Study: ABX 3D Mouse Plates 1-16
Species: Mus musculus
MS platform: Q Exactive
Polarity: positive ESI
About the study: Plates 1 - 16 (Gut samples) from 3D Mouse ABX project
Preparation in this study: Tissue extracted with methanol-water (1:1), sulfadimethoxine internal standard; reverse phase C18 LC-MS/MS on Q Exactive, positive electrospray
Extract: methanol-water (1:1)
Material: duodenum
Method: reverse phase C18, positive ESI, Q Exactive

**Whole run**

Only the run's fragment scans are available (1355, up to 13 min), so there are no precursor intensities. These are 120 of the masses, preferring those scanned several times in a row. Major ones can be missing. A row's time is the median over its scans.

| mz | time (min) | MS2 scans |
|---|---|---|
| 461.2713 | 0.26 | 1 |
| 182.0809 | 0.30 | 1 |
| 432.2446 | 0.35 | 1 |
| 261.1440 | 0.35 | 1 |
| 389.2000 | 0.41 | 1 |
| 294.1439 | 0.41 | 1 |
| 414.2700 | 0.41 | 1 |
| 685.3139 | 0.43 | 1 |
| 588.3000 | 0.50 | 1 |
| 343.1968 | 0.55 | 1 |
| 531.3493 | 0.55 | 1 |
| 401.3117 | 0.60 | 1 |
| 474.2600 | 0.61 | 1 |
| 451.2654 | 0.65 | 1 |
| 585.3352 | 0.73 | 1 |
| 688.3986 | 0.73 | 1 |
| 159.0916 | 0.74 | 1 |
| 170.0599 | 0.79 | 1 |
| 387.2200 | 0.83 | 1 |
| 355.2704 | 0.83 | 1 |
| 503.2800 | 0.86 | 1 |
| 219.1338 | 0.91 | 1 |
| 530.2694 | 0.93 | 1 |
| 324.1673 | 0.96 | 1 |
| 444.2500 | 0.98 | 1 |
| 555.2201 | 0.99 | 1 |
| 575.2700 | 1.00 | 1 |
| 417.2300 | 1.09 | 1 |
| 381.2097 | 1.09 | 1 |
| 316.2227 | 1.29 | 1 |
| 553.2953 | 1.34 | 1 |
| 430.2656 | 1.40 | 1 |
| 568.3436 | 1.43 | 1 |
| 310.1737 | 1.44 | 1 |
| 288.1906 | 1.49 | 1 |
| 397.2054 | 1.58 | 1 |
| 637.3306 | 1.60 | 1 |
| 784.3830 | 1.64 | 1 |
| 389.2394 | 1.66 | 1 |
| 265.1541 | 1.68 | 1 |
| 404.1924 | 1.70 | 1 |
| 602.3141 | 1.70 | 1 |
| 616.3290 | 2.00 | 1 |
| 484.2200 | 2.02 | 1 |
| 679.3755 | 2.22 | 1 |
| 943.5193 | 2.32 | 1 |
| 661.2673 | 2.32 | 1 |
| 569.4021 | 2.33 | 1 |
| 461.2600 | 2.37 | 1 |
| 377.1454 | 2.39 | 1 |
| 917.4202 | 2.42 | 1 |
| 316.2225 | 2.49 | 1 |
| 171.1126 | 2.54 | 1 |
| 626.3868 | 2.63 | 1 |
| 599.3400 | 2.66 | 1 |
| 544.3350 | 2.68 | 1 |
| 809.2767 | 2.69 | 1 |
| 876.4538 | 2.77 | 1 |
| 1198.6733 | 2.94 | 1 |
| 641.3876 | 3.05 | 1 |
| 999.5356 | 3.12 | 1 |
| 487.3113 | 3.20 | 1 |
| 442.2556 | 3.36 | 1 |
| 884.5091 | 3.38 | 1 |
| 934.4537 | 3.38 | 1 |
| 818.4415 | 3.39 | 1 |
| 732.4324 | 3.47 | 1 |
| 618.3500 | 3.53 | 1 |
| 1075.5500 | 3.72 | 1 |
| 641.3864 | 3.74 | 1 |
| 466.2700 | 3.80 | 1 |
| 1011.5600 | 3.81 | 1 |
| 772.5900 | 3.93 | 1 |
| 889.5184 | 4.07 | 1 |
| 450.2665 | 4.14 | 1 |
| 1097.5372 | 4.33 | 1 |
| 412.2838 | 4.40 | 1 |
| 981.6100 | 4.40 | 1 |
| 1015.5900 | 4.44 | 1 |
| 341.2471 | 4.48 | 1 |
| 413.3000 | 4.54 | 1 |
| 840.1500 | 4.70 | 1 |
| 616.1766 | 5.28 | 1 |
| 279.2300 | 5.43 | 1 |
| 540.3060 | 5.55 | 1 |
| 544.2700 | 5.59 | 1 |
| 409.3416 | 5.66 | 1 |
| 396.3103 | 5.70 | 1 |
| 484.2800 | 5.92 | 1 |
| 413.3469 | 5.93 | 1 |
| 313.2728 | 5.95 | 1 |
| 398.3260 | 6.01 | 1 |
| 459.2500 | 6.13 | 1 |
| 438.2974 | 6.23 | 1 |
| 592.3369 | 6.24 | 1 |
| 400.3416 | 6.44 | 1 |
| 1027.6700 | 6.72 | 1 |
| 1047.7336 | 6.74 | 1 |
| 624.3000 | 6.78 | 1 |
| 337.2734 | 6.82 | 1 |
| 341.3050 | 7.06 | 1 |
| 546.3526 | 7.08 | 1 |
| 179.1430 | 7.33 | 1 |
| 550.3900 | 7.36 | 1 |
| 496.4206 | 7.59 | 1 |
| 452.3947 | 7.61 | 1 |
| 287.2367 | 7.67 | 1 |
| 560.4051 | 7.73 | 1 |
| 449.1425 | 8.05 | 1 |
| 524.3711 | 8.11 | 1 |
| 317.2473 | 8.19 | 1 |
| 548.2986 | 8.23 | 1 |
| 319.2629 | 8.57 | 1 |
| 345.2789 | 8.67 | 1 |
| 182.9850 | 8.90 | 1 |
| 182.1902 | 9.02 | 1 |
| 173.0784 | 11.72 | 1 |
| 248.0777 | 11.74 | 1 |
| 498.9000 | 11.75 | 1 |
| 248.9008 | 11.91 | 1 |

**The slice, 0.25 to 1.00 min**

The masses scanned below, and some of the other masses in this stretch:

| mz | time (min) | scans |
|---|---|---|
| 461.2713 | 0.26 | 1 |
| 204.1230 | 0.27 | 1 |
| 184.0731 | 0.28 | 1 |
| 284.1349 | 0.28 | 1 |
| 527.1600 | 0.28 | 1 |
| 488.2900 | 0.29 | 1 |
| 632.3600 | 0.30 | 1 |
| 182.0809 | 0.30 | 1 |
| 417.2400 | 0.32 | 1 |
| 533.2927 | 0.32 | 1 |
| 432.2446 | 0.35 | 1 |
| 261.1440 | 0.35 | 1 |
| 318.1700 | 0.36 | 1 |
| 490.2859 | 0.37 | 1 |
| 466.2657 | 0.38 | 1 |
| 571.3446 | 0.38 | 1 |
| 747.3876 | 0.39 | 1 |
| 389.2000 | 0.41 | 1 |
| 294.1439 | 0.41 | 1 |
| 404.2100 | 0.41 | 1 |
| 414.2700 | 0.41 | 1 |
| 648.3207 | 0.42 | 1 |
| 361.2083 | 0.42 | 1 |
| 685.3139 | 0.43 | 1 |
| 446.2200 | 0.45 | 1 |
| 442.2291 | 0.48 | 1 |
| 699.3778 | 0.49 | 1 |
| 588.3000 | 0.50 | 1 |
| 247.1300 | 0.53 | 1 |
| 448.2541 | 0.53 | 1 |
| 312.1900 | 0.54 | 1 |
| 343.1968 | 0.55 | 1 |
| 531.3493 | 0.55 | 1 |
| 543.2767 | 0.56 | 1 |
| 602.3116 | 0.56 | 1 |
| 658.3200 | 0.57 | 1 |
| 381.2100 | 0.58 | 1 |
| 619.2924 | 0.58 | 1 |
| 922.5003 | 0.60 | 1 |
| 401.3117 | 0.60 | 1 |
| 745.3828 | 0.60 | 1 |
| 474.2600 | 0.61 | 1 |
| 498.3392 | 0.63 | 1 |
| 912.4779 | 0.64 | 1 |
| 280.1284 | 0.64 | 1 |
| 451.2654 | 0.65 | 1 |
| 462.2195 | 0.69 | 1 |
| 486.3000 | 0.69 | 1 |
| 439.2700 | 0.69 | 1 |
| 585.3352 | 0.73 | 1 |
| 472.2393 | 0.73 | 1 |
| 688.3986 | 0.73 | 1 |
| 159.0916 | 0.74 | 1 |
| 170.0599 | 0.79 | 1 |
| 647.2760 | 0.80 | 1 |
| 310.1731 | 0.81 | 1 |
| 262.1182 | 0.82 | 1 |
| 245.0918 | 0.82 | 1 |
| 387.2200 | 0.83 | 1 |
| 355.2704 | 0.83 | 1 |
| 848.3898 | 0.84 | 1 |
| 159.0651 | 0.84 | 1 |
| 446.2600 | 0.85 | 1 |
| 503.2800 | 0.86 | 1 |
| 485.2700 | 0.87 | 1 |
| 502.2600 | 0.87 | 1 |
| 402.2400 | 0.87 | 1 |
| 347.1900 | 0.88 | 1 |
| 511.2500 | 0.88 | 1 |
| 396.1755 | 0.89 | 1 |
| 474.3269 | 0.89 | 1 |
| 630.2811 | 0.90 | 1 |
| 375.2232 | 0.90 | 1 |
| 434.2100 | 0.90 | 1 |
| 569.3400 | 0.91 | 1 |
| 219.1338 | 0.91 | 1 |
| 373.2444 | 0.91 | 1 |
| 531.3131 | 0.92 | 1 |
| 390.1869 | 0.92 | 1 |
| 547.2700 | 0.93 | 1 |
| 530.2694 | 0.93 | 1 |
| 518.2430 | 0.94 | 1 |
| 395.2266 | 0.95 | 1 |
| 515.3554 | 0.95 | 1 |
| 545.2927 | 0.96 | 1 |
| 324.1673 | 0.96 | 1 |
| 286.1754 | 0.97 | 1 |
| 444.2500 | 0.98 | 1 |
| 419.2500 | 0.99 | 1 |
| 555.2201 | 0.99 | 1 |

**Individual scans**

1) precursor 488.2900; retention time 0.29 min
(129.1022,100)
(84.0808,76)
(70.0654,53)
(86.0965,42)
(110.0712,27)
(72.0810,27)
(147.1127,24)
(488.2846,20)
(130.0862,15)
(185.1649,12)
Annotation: Ion formula probably C22H42N5O5S+. A better scan would help confirm this.
Peak assignments: m/z 70.0654 C4H8N+; m/z 72.0810 C4H10N+; m/z 84.0808 C5H10N+; m/z 86.0965 C5H12N+; m/z 110.0712 C5H8N3+; m/z 130.0862 C6H12NO2+; m/z 147.1127 C6H15N2O2+; m/z 185.1649 C10H21N2O+; m/z 488.2846 C22H42N5O5S+ precursor

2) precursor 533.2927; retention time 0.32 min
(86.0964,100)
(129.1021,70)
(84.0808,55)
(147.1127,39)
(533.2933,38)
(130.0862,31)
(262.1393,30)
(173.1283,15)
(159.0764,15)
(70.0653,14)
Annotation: Likely formula C22H40N6O9 ([M+H]+, ion C22H41N6O9+).
Candidates for C22H40N6O9 [M+H]+, with the chance of each: CC(C)CC(NC(=O)C(CO)NC(=O)C(C)N)C(=O)NC(CC(=O)O)C(=O)NC(CCCCN)C(=O)O (in silico): 0.15; none of these: 0.85
Peak assignments: m/z 70.0653 C4H8N+; m/z 84.0808 C5H10N+; m/z 86.0964 C5H12N+; m/z 130.0862 C6H12NO2+; m/z 147.1127 C6H15N2O2+; m/z 159.0764 C6H11N2O3+; m/z 173.1283 C8H17N2O2+; m/z 262.1393 C10H20N3O5+; m/z 533.2933 C22H41N6O9+ precursor

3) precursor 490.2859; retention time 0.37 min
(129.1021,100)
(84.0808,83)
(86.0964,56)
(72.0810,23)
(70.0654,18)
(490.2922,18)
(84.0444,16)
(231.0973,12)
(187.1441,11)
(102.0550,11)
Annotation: The ion is C21H40N5O8+.
Peak assignments: m/z 70.0654 C4H8N+; m/z 72.0810 C4H10N+; m/z 84.0444 C4H6NO+; m/z 84.0808 C5H10N+; m/z 86.0964 C5H12N+; m/z 102.0550 C4H8NO2+; m/z 187.1441 C9H19N2O2+; m/z 231.0973 C9H15N2O5+; m/z 490.2922 C21H40N5O8+ precursor

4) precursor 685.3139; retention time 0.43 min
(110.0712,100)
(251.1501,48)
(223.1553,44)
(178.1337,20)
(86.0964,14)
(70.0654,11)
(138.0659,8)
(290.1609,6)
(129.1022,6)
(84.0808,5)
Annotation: The ion is C28H45N8O12+. Likely class: Polypeptides.
Peak assignments: m/z 70.0654 C4H8N+; m/z 84.0808 C5H10N+; m/z 86.0964 C5H12N+; m/z 110.0712 C5H8N3+; m/z 138.0659 C6H8N3O+; m/z 178.1337 C10H16N3+; m/z 223.1553 C11H19N4O+

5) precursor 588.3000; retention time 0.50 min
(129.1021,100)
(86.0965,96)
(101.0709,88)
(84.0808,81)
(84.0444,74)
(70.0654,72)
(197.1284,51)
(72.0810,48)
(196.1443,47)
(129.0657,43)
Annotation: Likely formula C24H41N7O10 ([M+H]+, ion C24H42N7O10+). Likely class: Polypeptides.
Peak assignments: m/z 70.0654 C4H8N+; m/z 72.0810 C4H10N+; m/z 84.0444 C4H6NO+; m/z 84.0808 C5H10N+; m/z 86.0965 C5H12N+; m/z 101.0709 C4H9N2O+; m/z 129.0657 C5H9N2O2+; m/z 196.1443 C10H18N3O+; m/z 197.1284 C10H17N2O2+

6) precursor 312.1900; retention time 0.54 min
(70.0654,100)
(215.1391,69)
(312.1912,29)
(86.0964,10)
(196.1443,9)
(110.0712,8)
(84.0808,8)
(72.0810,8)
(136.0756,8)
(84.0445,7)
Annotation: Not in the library, but it fragments like prolylprolyllysine (NCCCCC(NC(=O)C1CCCN1C(=O)C1CCCN1)C(=O)O) offset by -29.0265 = -CH3N. So [M+H]+ of C15H25N3O4. The link is tentative.
Peak assignments: m/z 70.0654 C4H8N+; m/z 72.0810 C4H10N+; m/z 84.0445 C4H6NO+; m/z 84.0808 C5H10N+; m/z 86.0964 C5H12N+; m/z 110.0712 C5H8N3+; m/z 136.0756 C8H10NO+; m/z 215.1391 C10H19N2O3+ (C5H7NO lost); m/z 312.1912 C15H26N3O4+ precursor

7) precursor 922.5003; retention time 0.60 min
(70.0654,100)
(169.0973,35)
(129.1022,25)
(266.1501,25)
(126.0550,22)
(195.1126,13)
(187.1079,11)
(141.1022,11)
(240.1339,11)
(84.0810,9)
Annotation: Small ions: 169.0973 C8H13N2O2+, 141.1022 C7H13N2O+, 126.0550 C6H8NO2+, 84.0810 C5H10N+, 70.0654 C4H8N+. Often a marker: 70.0654 (proline immonium); isomers are possible.

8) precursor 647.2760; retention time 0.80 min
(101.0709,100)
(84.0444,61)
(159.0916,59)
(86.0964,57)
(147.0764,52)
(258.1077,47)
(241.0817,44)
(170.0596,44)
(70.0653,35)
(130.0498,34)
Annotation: Likely formula C28H38N8O10 ([M+H]+, ion C28H39N8O10+). Likely class: Polypeptides.
Peak assignments: m/z 70.0653 C4H8N+; m/z 84.0444 C4H6NO+; m/z 86.0964 C5H12N+; m/z 101.0709 C4H9N2O+; m/z 130.0498 C5H8NO3+; m/z 147.0764 C5H11N2O3+; m/z 159.0916 C10H11N2+; m/z 170.0596 C11H8NO+; m/z 241.0817 C10H13N2O5+; m/z 258.1077 C10H16N3O5+

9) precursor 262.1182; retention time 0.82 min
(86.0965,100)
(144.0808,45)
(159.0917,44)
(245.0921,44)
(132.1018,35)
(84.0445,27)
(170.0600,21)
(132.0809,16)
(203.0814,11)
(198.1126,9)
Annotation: Trp-gly, NC(Cc1c[nH]c2ccccc12)C(=O)NCC(=O)O or a close isomer (C13H15N3O3, [M+H]+). Likely class: Carboxylic acids and derivatives.
Candidates for C13H15N3O3 [M+H]+, with the chance of each: Trp-gly, NC(Cc1c[nH]c2ccccc12)C(=O)NCC(=O)O: 0.46; none of these: 0.54
Peak assignments: m/z 84.0445 C4H6NO+; m/z 86.0965 C5H12N+; m/z 132.0809 C9H10N+; m/z 144.0808 C10H10N+; m/z 159.0917 C10H11N2+; m/z 170.0600 C11H8NO+ (C2H8N2O2 lost); m/z 203.0814 C11H11N2O2+ (C2H5NO lost); m/z 245.0921 C13H13N2O3+ (NH3 lost)

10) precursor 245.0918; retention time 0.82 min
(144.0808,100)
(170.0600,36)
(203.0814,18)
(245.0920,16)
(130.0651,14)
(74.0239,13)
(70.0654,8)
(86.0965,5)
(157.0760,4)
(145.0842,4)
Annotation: Comes out with scan 9, and together they fit one molecule, C13H15N3O3, as [M+H]+ there and [M+H-NH3]+ here. So this ion is probably C13H13N2O3+.
Candidates for C13H12N2O3 [M+H]+, with the chance of each: 2-[2-(1H-indol-3-yl)-4-oxoazetidin-1-yl]acetic acid, O=C(O)CN1C(=O)CC1c1c[nH]c2ccccc12: 0.11; O=Cn1c2c(c3ccccc31)CC(C(=O)O)NC2: 0.08; none of these: 0.81
Peak assignments: m/z 70.0654 C4H8N+; m/z 74.0239 C2H4NO2+; m/z 130.0651 C9H8N+; m/z 144.0808 C10H10N+; m/z 157.0760 C10H9N2+ (C3H4O3 lost); m/z 170.0600 C11H8NO+ (C2H5NO2 lost); m/z 203.0814 C11H11N2O2+ (C2H2O lost); m/z 245.0920 C13H13N2O3+ precursor

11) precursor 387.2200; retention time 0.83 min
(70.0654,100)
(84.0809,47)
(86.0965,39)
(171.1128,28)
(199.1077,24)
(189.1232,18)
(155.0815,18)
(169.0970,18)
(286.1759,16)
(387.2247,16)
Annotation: Small ions: 171.1128 C8H15N2O2+, 169.0970 C8H13N2O2+, 155.0815 C7H11N2O2+, 86.0965 C5H12N+, 84.0809 C5H10N+, 70.0654 C4H8N+. Often a marker: 86.0965 (leucine or isoleucine immonium), 84.0809 (lysine or pipecolate immonium), 70.0654 (proline immonium); isomers are possible.

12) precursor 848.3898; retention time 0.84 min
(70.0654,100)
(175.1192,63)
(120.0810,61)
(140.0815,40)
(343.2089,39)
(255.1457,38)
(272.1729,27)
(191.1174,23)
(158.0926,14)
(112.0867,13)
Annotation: Likely formula C36H53N11O13 ([M+H]+, ion C36H54N11O13+). Likely class: Polypeptides.
Peak assignments: m/z 70.0654 C4H8N+; m/z 112.0867 C5H10N3+; m/z 120.0810 C8H10N+; m/z 140.0815 C6H10N3O+; m/z 158.0926 C6H12N3O2+; m/z 175.1192 C6H15N4O2+; m/z 191.1174 C11H15N2O+; m/z 255.1457 C11H19N4O3+

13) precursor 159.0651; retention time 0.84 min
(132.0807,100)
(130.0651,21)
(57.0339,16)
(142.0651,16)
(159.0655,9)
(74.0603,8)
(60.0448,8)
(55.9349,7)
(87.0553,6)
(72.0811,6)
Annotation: Ion formula probably C7H11O4+. A better scan would help confirm this.

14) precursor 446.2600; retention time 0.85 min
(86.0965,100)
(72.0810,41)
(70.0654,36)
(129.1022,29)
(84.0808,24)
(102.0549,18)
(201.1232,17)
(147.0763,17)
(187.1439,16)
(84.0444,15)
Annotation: Likely formula C19H35N5O7 ([M+H]+, ion C19H36N5O7+). A better scan would help confirm this.
Candidates for C19H35N5O7 [M+H]+, with the chance of each: CC(C)CC(NC(=O)C(CO)NC(=O)C(CCC(N)=O)NC(=O)C(N)C(C)C)C(=O)O (in silico): 0.09; CCC(C)C(NC(=O)C(CO)NC(=O)C(CCC(N)=O)NC(=O)C(N)C(C)C)C(=O)O (in silico): 0.05; none of these: 0.86
Peak assignments: m/z 70.0654 C4H8N+; m/z 72.0810 C4H10N+; m/z 84.0444 C4H6NO+; m/z 84.0808 C5H10N+; m/z 86.0965 C5H12N+; m/z 102.0549 C4H8NO2+; m/z 147.0763 C5H11N2O3+; m/z 187.1439 C9H19N2O2+; m/z 201.1232 C9H17N2O3+

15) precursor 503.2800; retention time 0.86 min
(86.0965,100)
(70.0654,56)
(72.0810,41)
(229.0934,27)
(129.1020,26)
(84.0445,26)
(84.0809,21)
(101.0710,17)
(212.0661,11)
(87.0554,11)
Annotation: Ion formula probably C21H39N6O8+. This ion alone may not settle the call.
Peak assignments: m/z 70.0654 C4H8N+; m/z 72.0810 C4H10N+; m/z 84.0445 C4H6NO+; m/z 84.0809 C5H10N+; m/z 86.0965 C5H12N+; m/z 87.0554 C3H7N2O+; m/z 101.0710 C4H9N2O+; m/z 212.0661 C8H10N3O4+; m/z 229.0934 C8H13N4O4+

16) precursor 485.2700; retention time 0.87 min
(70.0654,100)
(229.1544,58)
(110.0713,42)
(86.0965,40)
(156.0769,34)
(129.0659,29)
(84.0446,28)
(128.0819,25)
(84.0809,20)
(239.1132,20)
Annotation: Likely formula C21H36N6O7 ([M+H]+, ion C21H37N6O7+).
Peak assignments: m/z 70.0654 C4H8N+; m/z 84.0446 C4H6NO+; m/z 84.0809 C5H10N+; m/z 86.0965 C5H12N+; m/z 110.0713 C5H8N3+; m/z 128.0819 C5H10N3O+; m/z 129.0659 C5H9N2O2+; m/z 156.0769 C6H10N3O2+; m/z 229.1544 C11H21N2O3+

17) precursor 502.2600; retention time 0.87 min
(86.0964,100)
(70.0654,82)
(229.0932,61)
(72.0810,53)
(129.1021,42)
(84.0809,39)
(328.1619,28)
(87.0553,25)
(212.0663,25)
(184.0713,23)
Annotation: Small ions: 87.0553 C3H7N2O+, 86.0964 C5H12N+, 84.0809 C5H10N+, 72.0810 C4H10N+, 70.0654 C4H8N+. Often a marker: 84.0809 (lysine or pipecolate immonium), 70.0654 (proline immonium); isomers are possible.

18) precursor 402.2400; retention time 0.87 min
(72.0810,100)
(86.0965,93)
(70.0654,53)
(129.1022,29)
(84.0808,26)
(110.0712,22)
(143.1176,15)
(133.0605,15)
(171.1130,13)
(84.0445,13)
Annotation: Small ions: 171.1130 C8H15N2O2+, 110.0712 C5H8N3+, 86.0965 C5H12N+, 84.0808 C5H10N+, 84.0445 C4H6NO+, 72.0810 C4H10N+, 70.0654 C4H8N+. Often a marker: 110.0712 (histidine immonium), 86.0965 (leucine or isoleucine immonium), 84.0808 (lysine or pipecolate immonium); isomers are possible.

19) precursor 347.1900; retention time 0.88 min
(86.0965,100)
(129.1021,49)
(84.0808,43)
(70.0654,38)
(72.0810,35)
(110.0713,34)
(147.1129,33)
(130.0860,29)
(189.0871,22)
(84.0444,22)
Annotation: Likely formula C14H26N4O6 ([M+H]+, ion C14H27N4O6+).
Peak assignments: m/z 70.0654 C4H8N+; m/z 72.0810 C4H10N+; m/z 84.0444 C4H6NO+; m/z 84.0808 C5H10N+; m/z 86.0965 C5H12N+; m/z 110.0713 C5H8N3+; m/z 130.0860 C6H12NO2+; m/z 147.1129 C6H15N2O2+; m/z 189.0871 C7H13N2O4+

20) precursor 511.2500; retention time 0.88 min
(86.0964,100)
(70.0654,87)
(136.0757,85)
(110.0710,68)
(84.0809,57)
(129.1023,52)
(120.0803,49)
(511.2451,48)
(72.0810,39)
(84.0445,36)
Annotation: Ion formula probably C22H35N6O8+. This ion alone may not settle the call.
Peak assignments: m/z 70.0654 C4H8N+; m/z 72.0810 C4H10N+; m/z 84.0445 C4H6NO+; m/z 84.0809 C5H10N+; m/z 86.0964 C5H12N+; m/z 110.0710 C5H8N3+; m/z 120.0803 C8H10N+; m/z 136.0757 C8H10NO+; m/z 511.2451 C22H35N6O8+ precursor

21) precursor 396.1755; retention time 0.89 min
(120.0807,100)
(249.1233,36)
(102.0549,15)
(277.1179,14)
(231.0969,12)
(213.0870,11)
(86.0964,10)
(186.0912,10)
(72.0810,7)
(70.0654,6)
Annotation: [M+H]+ of C18H25N3O7; a weak lead is Phe-Glu-Thr, CC(O)C(NC(=O)C(CCC(=O)O)NC(=O)C(N)Cc1ccccc1)C(=O)O or something close to it.
Candidates for C18H25N3O7 [M+H]+, with the chance of each: Phe-Glu-Thr, CC(O)C(NC(=O)C(CCC(=O)O)NC(=O)C(N)Cc1ccccc1)C(=O)O: 0.40; Glu-Phe-Thr, CC(O)C(NC(=O)C(Cc1ccccc1)NC(=O)C(N)CCC(=O)O)C(=O)O: 0.20; none of these: 0.40
Peak assignments: m/z 70.0654 C4H8N+; m/z 72.0810 C4H10N+; m/z 86.0964 C5H12N+; m/z 102.0549 C4H8NO2+; m/z 120.0807 C8H10N+; m/z 186.0912 C12H12NO+; m/z 213.0870 C9H13N2O4+; m/z 231.0969 C9H15N2O5+; m/z 249.1233 C13H17N2O3+; m/z 277.1179 C14H17N2O4+

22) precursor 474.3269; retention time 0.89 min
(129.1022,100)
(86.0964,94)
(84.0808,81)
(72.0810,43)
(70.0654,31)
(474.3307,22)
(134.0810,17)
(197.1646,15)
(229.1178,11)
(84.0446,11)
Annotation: Ion formula probably C22H44N5O6+.
Peak assignments: m/z 70.0654 C4H8N+; m/z 72.0810 C4H10N+; m/z 84.0446 C4H6NO+; m/z 84.0808 C5H10N+; m/z 86.0964 C5H12N+; m/z 134.0810 C5H12NO3+; m/z 197.1646 C11H21N2O+; m/z 229.1178 C10H17N2O4+; m/z 474.3307 C22H44N5O6+ precursor

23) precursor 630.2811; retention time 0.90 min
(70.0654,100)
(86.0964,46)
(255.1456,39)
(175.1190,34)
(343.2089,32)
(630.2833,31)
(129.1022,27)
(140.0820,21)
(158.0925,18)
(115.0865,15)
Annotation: Likely formula C24H39N9O11 ([M+H]+, ion C24H40N9O11+).
Peak assignments: m/z 70.0654 C4H8N+; m/z 86.0964 C5H12N+; m/z 115.0865 C5H11N2O+; m/z 140.0820 C6H10N3O+; m/z 158.0925 C6H12N3O2+; m/z 175.1190 C6H15N4O2+; m/z 255.1456 C11H19N4O3+; m/z 630.2833 C24H40N9O11+ precursor

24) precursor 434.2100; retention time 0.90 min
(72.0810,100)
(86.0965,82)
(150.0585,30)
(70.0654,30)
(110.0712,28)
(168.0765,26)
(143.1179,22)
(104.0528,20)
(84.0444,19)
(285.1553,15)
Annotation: Formula candidates: C22H32N3O4S+, score 0.76; C16H33N3NaO9+, score 0.24. If right, neutral C22H31N3O4S, [M+H]+. Under C22H32N3O4S+: fragment formulas: 168.0765 C7H10N3O2+, 150.0585 C5H12NO2S+, 143.1179 C7H15N2O+, 110.0712 C5H8N3+, 104.0528 C4H10NS+, 86.0965 C5H12N+, 84.0444 C4H6NO+, 72.0810 C4H10N+, 70.0654 C4H8N+.

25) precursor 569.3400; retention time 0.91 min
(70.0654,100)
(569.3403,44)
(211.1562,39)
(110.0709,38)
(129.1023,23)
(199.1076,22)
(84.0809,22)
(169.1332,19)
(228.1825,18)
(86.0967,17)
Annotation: Likely formula C25H44N8O7 ([M+H]+, ion C25H45N8O7+).
Peak assignments: m/z 70.0654 C4H8N+; m/z 84.0809 C5H10N+; m/z 86.0967 C5H12N+; m/z 110.0709 C5H8N3+; m/z 169.1332 C9H17N2O+; m/z 199.1076 C9H15N2O3+; m/z 228.1825 C10H22N5O+; m/z 569.3403 C25H45N8O7+ precursor

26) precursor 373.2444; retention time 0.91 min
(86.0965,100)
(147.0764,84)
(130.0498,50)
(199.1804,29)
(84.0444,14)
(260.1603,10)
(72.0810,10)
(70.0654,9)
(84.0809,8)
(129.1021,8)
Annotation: [M+H]+ of C17H32N4O5; a weak lead is Ile-Ile-Gln, CCC(C)C(N)C(=O)NC(C(=O)NC(CCC(N)=O)C(=O)O)C(C)CC or something close to it. Likely class: Polypeptides.
Candidates for C17H32N4O5 [M+H]+, with the chance of each: Ile-Ile-Gln, CCC(C)C(N)C(=O)NC(C(=O)NC(CCC(N)=O)C(=O)O)C(C)CC: 0.12; Ile-Leu-Gln, CCC(C)C(N)C(=O)NC(CC(C)C)C(=O)NC(CCC(N)=O)C(=O)O: 0.04; Leu-Leu-Gln, CC(C)CC(N)C(=O)NC(CC(C)C)C(=O)NC(CCC(N)=O)C(=O)O: 0.03; none of these: 0.81
Peak assignments: m/z 70.0654 C4H8N+; m/z 72.0810 C4H10N+; m/z 84.0444 C4H6NO+; m/z 84.0809 C5H10N+; m/z 86.0965 C5H12N+; m/z 130.0498 C5H8NO3+; m/z 147.0764 C5H11N2O3+; m/z 199.1804 C11H23N2O+; m/z 260.1603 C11H22N3O4+

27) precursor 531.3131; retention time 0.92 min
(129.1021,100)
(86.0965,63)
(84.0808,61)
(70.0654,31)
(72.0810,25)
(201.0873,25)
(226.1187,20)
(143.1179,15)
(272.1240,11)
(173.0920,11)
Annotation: Likely formula C23H42N6O8 ([M+H]+, ion C23H43N6O8+). A better scan would help confirm this.
Candidates for C23H42N6O8 [M+H]+, with the chance of each: CC(C)CC(NC(=O)CN)C(=O)NC(CC(=O)O)C(=O)NC(CCCCN)C(=O)NC(C(=O)O)C(C)C (in silico): 0.11; none of these: 0.89
Peak assignments: m/z 70.0654 C4H8N+; m/z 72.0810 C4H10N+; m/z 84.0808 C5H10N+; m/z 86.0965 C5H12N+; m/z 143.1179 C7H15N2O+; m/z 173.0920 C7H13N2O3+; m/z 226.1187 C10H16N3O3+; m/z 272.1240 C11H18N3O5+

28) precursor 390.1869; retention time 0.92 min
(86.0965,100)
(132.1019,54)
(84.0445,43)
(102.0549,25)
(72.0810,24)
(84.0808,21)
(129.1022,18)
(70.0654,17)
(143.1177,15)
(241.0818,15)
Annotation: [M+H]+ of C16H27N3O8; a weak lead is Glu-Glu-Ile, CCC(C)C(NC(=O)C(CCC(=O)O)NC(=O)C(N)CCC(=O)O)C(=O)O or something close to it. Likely class: Polypeptides.
Candidates for C16H27N3O8 [M+H]+, with the chance of each: Glu-Glu-Ile, CCC(C)C(NC(=O)C(CCC(=O)O)NC(=O)C(N)CCC(=O)O)C(=O)O: 0.12; Glu-Glu-Leu, CC(C)CC(NC(=O)C(CCC(=O)O)NC(=O)C(N)CCC(=O)O)C(=O)O: 0.08; none of these: 0.80
Peak assignments: m/z 70.0654 C4H8N+; m/z 72.0810 C4H10N+; m/z 84.0445 C4H6NO+; m/z 84.0808 C5H10N+; m/z 86.0965 C5H12N+; m/z 102.0549 C4H8NO2+; m/z 132.1019 C6H14NO2+; m/z 143.1177 C7H15N2O+; m/z 241.0818 C10H13N2O5+

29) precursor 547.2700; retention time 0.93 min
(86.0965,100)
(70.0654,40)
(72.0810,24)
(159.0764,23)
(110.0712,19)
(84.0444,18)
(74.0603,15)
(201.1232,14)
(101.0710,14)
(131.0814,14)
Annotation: Small ions: 159.0764 C6H11N2O3+, 131.0814 C5H11N2O2+, 110.0712 C5H8N3+, 101.0710 C4H9N2O+, 86.0965 C5H12N+, 84.0444 C4H6NO+, 74.0603 C3H8NO+, 72.0810 C4H10N+, 70.0654 C4H8N+. Often a marker: 110.0712 (histidine immonium), 86.0965 (leucine or isoleucine immonium), 84.0444 (glutamate or glutamine fragment); isomers are possible.

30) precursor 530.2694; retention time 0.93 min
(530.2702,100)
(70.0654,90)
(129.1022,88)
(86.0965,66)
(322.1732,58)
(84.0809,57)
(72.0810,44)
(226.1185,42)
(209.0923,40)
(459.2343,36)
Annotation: Likely formula C23H37N7O6 ([M+Na]+, ion C23H37N7NaO6+).
Candidates for C23H37N7O6 [M+Na]+, with the chance of each: CC(C)CC(NC(=O)C(C)N)C(=O)N1CCCC1C(=O)NC(Cc1c[nH]cn1)C(=O)NC(C)C(=O)O: 0.07; CCC(C)C(N)C(=O)NC(C)C(=O)N1CCCC1C(=O)NC(Cc1cnc[nH]1)C(=O)NC(C)C(=O)O (in silico): 0.04; CCC(C)C(NC(=O)C1CCCN1C(=O)C(C)NC(=O)C(N)Cc1cnc[nH]1)C(=O)NC(C)C(=O)O (in silico): 0.03; none of these: 0.86
Peak assignments: m/z 70.0654 C4H8N+; m/z 72.0810 C4H10N+; m/z 84.0809 C5H10N+; m/z 86.0965 C5H12N+; m/z 209.0923 C10H13N2O3+; m/z 226.1185 C10H16N3O3+; m/z 530.2702 C23H37N7NaO6+ precursor

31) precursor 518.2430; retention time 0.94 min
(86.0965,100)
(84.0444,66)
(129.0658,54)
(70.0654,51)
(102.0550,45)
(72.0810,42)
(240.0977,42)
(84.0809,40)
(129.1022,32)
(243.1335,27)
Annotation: Likely formula C21H35N5O10 ([M+H]+, ion C21H36N5O10+).
Peak assignments: m/z 70.0654 C4H8N+; m/z 72.0810 C4H10N+; m/z 84.0444 C4H6NO+; m/z 84.0809 C5H10N+; m/z 86.0965 C5H12N+; m/z 102.0550 C4H8NO2+; m/z 129.0658 C5H9N2O2+; m/z 240.0977 C10H14N3O4+; m/z 243.1335 C11H19N2O4+

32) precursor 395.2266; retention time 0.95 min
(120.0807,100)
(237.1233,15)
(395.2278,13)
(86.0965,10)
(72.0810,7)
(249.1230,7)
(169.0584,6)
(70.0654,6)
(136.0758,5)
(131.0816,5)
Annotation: Comes out with scan 26, and the two masses fit one molecule, C17H32N4O5, as [M+H]+ there and [M+Na]+ here. The ion is then C17H32N4NaO5+.
Peak assignments: m/z 70.0654 C4H8N+; m/z 72.0810 C4H10N+; m/z 86.0965 C5H12N+; m/z 120.0807 C8H10N+; m/z 131.0816 C5H11N2O2+; m/z 136.0758 C8H10NO+; m/z 169.0584 C5H10N2NaO3+; m/z 237.1233 C12H17N2O3+; m/z 395.2278 C17H32N4NaO5+ precursor

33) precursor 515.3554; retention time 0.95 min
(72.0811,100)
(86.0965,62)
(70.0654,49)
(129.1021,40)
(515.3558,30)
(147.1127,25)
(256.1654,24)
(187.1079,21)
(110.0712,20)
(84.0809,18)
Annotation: Ion formula probably C24H47N6O6+. Likely class: Polypeptides.
Peak assignments: m/z 70.0654 C4H8N+; m/z 72.0811 C4H10N+; m/z 84.0809 C5H10N+; m/z 86.0965 C5H12N+; m/z 110.0712 C5H8N3+; m/z 147.1127 C6H15N2O2+; m/z 187.1079 C8H15N2O3+; m/z 256.1654 C12H22N3O3+; m/z 515.3558 C24H47N6O6+ precursor

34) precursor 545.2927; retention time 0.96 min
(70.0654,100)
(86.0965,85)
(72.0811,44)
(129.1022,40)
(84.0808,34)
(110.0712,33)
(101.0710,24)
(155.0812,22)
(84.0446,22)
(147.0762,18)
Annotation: Likely formula C23H40N6O9 ([M+H]+, ion C23H41N6O9+). Likely class: Polypeptides. A better scan would help confirm this.
Peak assignments: m/z 70.0654 C4H8N+; m/z 72.0811 C4H10N+; m/z 84.0446 C4H6NO+; m/z 84.0808 C5H10N+; m/z 86.0965 C5H12N+; m/z 101.0710 C4H9N2O+; m/z 110.0712 C5H8N3+; m/z 147.0762 C5H11N2O3+; m/z 155.0812 C7H11N2O2+

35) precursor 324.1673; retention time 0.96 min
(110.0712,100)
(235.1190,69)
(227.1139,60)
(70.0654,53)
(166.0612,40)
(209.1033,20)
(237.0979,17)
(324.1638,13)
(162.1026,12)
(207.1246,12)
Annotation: Likely formula C14H21N5O4 ([M+H]+, ion C14H22N5O4+).
Candidates for C14H21N5O4 [M+H]+, with the chance of each: CC(NC(=O)C(Cc1cnc[nH]1)NC(=O)C1CCCN1)C(=O)O: 0.06; CC(NC(=O)C1CCCN1C(=O)C(N)Cc1cnc[nH]1)C(=O)O: 0.05; none of these: 0.89
Peak assignments: m/z 70.0654 C4H8N+; m/z 110.0712 C5H8N3+; m/z 162.1026 C9H12N3+; m/z 166.0612 C7H8N3O2+; m/z 207.1246 C10H15N4O+; m/z 209.1033 C9H13N4O2+; m/z 227.1139 C9H15N4O3+ (C5H7NO lost); m/z 235.1190 C11H15N4O2+ (C3H7NO2 lost); m/z 237.0979 C10H13N4O3+ (C4H9NO lost); m/z 324.1638 C14H22N5O4+ precursor

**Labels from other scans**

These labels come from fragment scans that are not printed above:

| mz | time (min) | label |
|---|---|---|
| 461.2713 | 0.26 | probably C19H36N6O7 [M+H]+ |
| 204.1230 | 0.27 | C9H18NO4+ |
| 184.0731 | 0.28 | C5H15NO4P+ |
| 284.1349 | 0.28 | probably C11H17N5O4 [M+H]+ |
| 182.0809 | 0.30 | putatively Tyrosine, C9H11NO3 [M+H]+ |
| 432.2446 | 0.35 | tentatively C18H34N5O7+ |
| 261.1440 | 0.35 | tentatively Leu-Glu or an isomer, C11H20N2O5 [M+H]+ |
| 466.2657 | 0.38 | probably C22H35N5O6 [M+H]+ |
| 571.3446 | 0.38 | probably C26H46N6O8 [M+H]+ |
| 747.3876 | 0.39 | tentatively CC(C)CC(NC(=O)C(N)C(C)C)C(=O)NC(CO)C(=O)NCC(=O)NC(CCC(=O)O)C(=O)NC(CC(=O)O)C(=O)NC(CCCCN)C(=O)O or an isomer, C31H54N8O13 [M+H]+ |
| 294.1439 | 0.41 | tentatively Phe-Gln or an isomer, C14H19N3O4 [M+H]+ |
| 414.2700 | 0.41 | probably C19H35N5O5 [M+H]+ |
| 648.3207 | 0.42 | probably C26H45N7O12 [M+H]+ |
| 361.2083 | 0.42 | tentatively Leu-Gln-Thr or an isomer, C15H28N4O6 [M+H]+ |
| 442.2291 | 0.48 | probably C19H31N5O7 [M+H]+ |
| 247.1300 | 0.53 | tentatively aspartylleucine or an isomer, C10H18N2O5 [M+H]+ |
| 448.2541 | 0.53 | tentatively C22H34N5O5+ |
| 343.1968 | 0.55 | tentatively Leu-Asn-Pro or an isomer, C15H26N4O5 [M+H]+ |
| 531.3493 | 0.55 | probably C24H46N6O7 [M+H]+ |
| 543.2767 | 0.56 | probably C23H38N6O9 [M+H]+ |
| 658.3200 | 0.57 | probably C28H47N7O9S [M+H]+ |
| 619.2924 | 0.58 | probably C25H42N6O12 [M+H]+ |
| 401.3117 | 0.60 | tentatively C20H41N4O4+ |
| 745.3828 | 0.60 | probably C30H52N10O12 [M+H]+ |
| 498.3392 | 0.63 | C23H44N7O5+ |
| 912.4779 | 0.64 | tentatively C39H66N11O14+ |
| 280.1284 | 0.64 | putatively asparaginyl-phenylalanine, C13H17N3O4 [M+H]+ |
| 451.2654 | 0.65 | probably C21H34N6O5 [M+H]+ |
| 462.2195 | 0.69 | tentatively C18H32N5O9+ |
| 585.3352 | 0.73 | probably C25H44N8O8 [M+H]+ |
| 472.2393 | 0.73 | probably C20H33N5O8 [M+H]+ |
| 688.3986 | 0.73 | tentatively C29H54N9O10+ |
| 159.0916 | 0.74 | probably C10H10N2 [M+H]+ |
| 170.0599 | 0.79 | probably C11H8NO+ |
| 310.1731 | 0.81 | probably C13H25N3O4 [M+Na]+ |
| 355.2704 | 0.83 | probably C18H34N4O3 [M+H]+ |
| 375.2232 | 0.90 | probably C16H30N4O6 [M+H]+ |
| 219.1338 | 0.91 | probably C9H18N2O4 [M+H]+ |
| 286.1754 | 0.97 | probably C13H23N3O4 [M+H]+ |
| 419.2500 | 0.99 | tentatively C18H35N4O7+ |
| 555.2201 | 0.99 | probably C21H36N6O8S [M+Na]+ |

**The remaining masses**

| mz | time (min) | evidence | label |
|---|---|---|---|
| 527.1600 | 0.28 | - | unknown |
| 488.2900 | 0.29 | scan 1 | tentatively C22H42N5O5S+ |
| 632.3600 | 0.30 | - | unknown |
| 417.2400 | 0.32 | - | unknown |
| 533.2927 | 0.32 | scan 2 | probably C22H40N6O9 [M+H]+ |
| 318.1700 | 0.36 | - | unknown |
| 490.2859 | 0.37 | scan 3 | C21H40N5O8+ |
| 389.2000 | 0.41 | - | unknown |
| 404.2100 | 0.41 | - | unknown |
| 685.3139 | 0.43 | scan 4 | C28H45N8O12+ |
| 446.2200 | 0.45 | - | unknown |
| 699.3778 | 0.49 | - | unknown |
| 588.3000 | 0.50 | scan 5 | probably C24H41N7O10 [M+H]+ |
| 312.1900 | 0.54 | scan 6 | probably C15H25N3O4 [M+H]+ |
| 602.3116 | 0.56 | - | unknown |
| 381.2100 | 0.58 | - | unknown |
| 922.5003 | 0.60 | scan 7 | unknown |
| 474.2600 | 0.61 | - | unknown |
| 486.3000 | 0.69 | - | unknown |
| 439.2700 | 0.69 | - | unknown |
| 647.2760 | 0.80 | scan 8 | probably C28H38N8O10 [M+H]+ |
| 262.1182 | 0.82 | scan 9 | Trp-gly or an isomer, C13H15N3O3 [M+H]+ |
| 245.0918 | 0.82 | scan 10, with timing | probably [M+H-NH3]+ of the molecule that gives 262.1182 (Trp-gly or an isomer) |
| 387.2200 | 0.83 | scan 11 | unknown |
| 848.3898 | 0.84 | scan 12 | probably C36H53N11O13 [M+H]+ |
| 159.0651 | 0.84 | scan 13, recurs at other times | tentatively C7H11O4+ (perhaps background, or a peak's tail) |
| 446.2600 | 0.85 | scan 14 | probably C19H35N5O7 [M+H]+ |
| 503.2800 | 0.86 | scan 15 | tentatively C21H39N6O8+ |
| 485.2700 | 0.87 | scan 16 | probably C21H36N6O7 [M+H]+ |
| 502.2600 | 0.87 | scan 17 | unknown |
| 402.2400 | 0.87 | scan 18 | unknown |
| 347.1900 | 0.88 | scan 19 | probably C14H26N4O6 [M+H]+ |
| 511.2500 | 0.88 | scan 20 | tentatively C22H35N6O8+ |
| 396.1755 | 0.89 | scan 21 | tentatively Phe-Glu-Thr or an isomer, C18H25N3O7 [M+H]+ |
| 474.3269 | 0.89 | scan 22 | tentatively C22H44N5O6+ |
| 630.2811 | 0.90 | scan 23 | probably C24H39N9O11 [M+H]+ |
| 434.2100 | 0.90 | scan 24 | unknown |
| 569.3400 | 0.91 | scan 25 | probably C25H44N8O7 [M+H]+ |
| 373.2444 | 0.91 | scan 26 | tentatively Ile-Ile-Gln or an isomer, C17H32N4O5 [M+H]+ |
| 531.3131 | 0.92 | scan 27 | probably C23H42N6O8 [M+H]+ |
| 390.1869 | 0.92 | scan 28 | tentatively Glu-Glu-Ile or an isomer, C16H27N3O8 [M+H]+ |
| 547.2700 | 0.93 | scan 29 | unknown |
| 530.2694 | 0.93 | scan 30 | probably C23H37N7O6 [M+Na]+ |
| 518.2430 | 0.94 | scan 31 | probably C21H35N5O10 [M+H]+ |
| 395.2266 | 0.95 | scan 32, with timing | probably [M+Na]+ of the molecule that gives 373.2444 (tentatively Ile-Ile-Gln or an isomer) |
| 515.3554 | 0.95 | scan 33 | tentatively C24H47N6O6+ |
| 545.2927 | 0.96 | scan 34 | probably C23H40N6O9 [M+H]+ |
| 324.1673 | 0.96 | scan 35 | probably C14H21N5O4 [M+H]+ |
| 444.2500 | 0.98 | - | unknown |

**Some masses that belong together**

- At 0.82 min, 2 masses probably come from one molecule, Trp-gly or an isomer (C13H15N3O3): 262.1182 [M+H]+ and 245.0918 [M+H-NH3]+.
- At 0.91 min, 2 masses probably come from one molecule, tentatively Ile-Ile-Gln or an isomer (C17H32N4O5): 373.2444 [M+H]+ and 395.2266 [M+Na]+.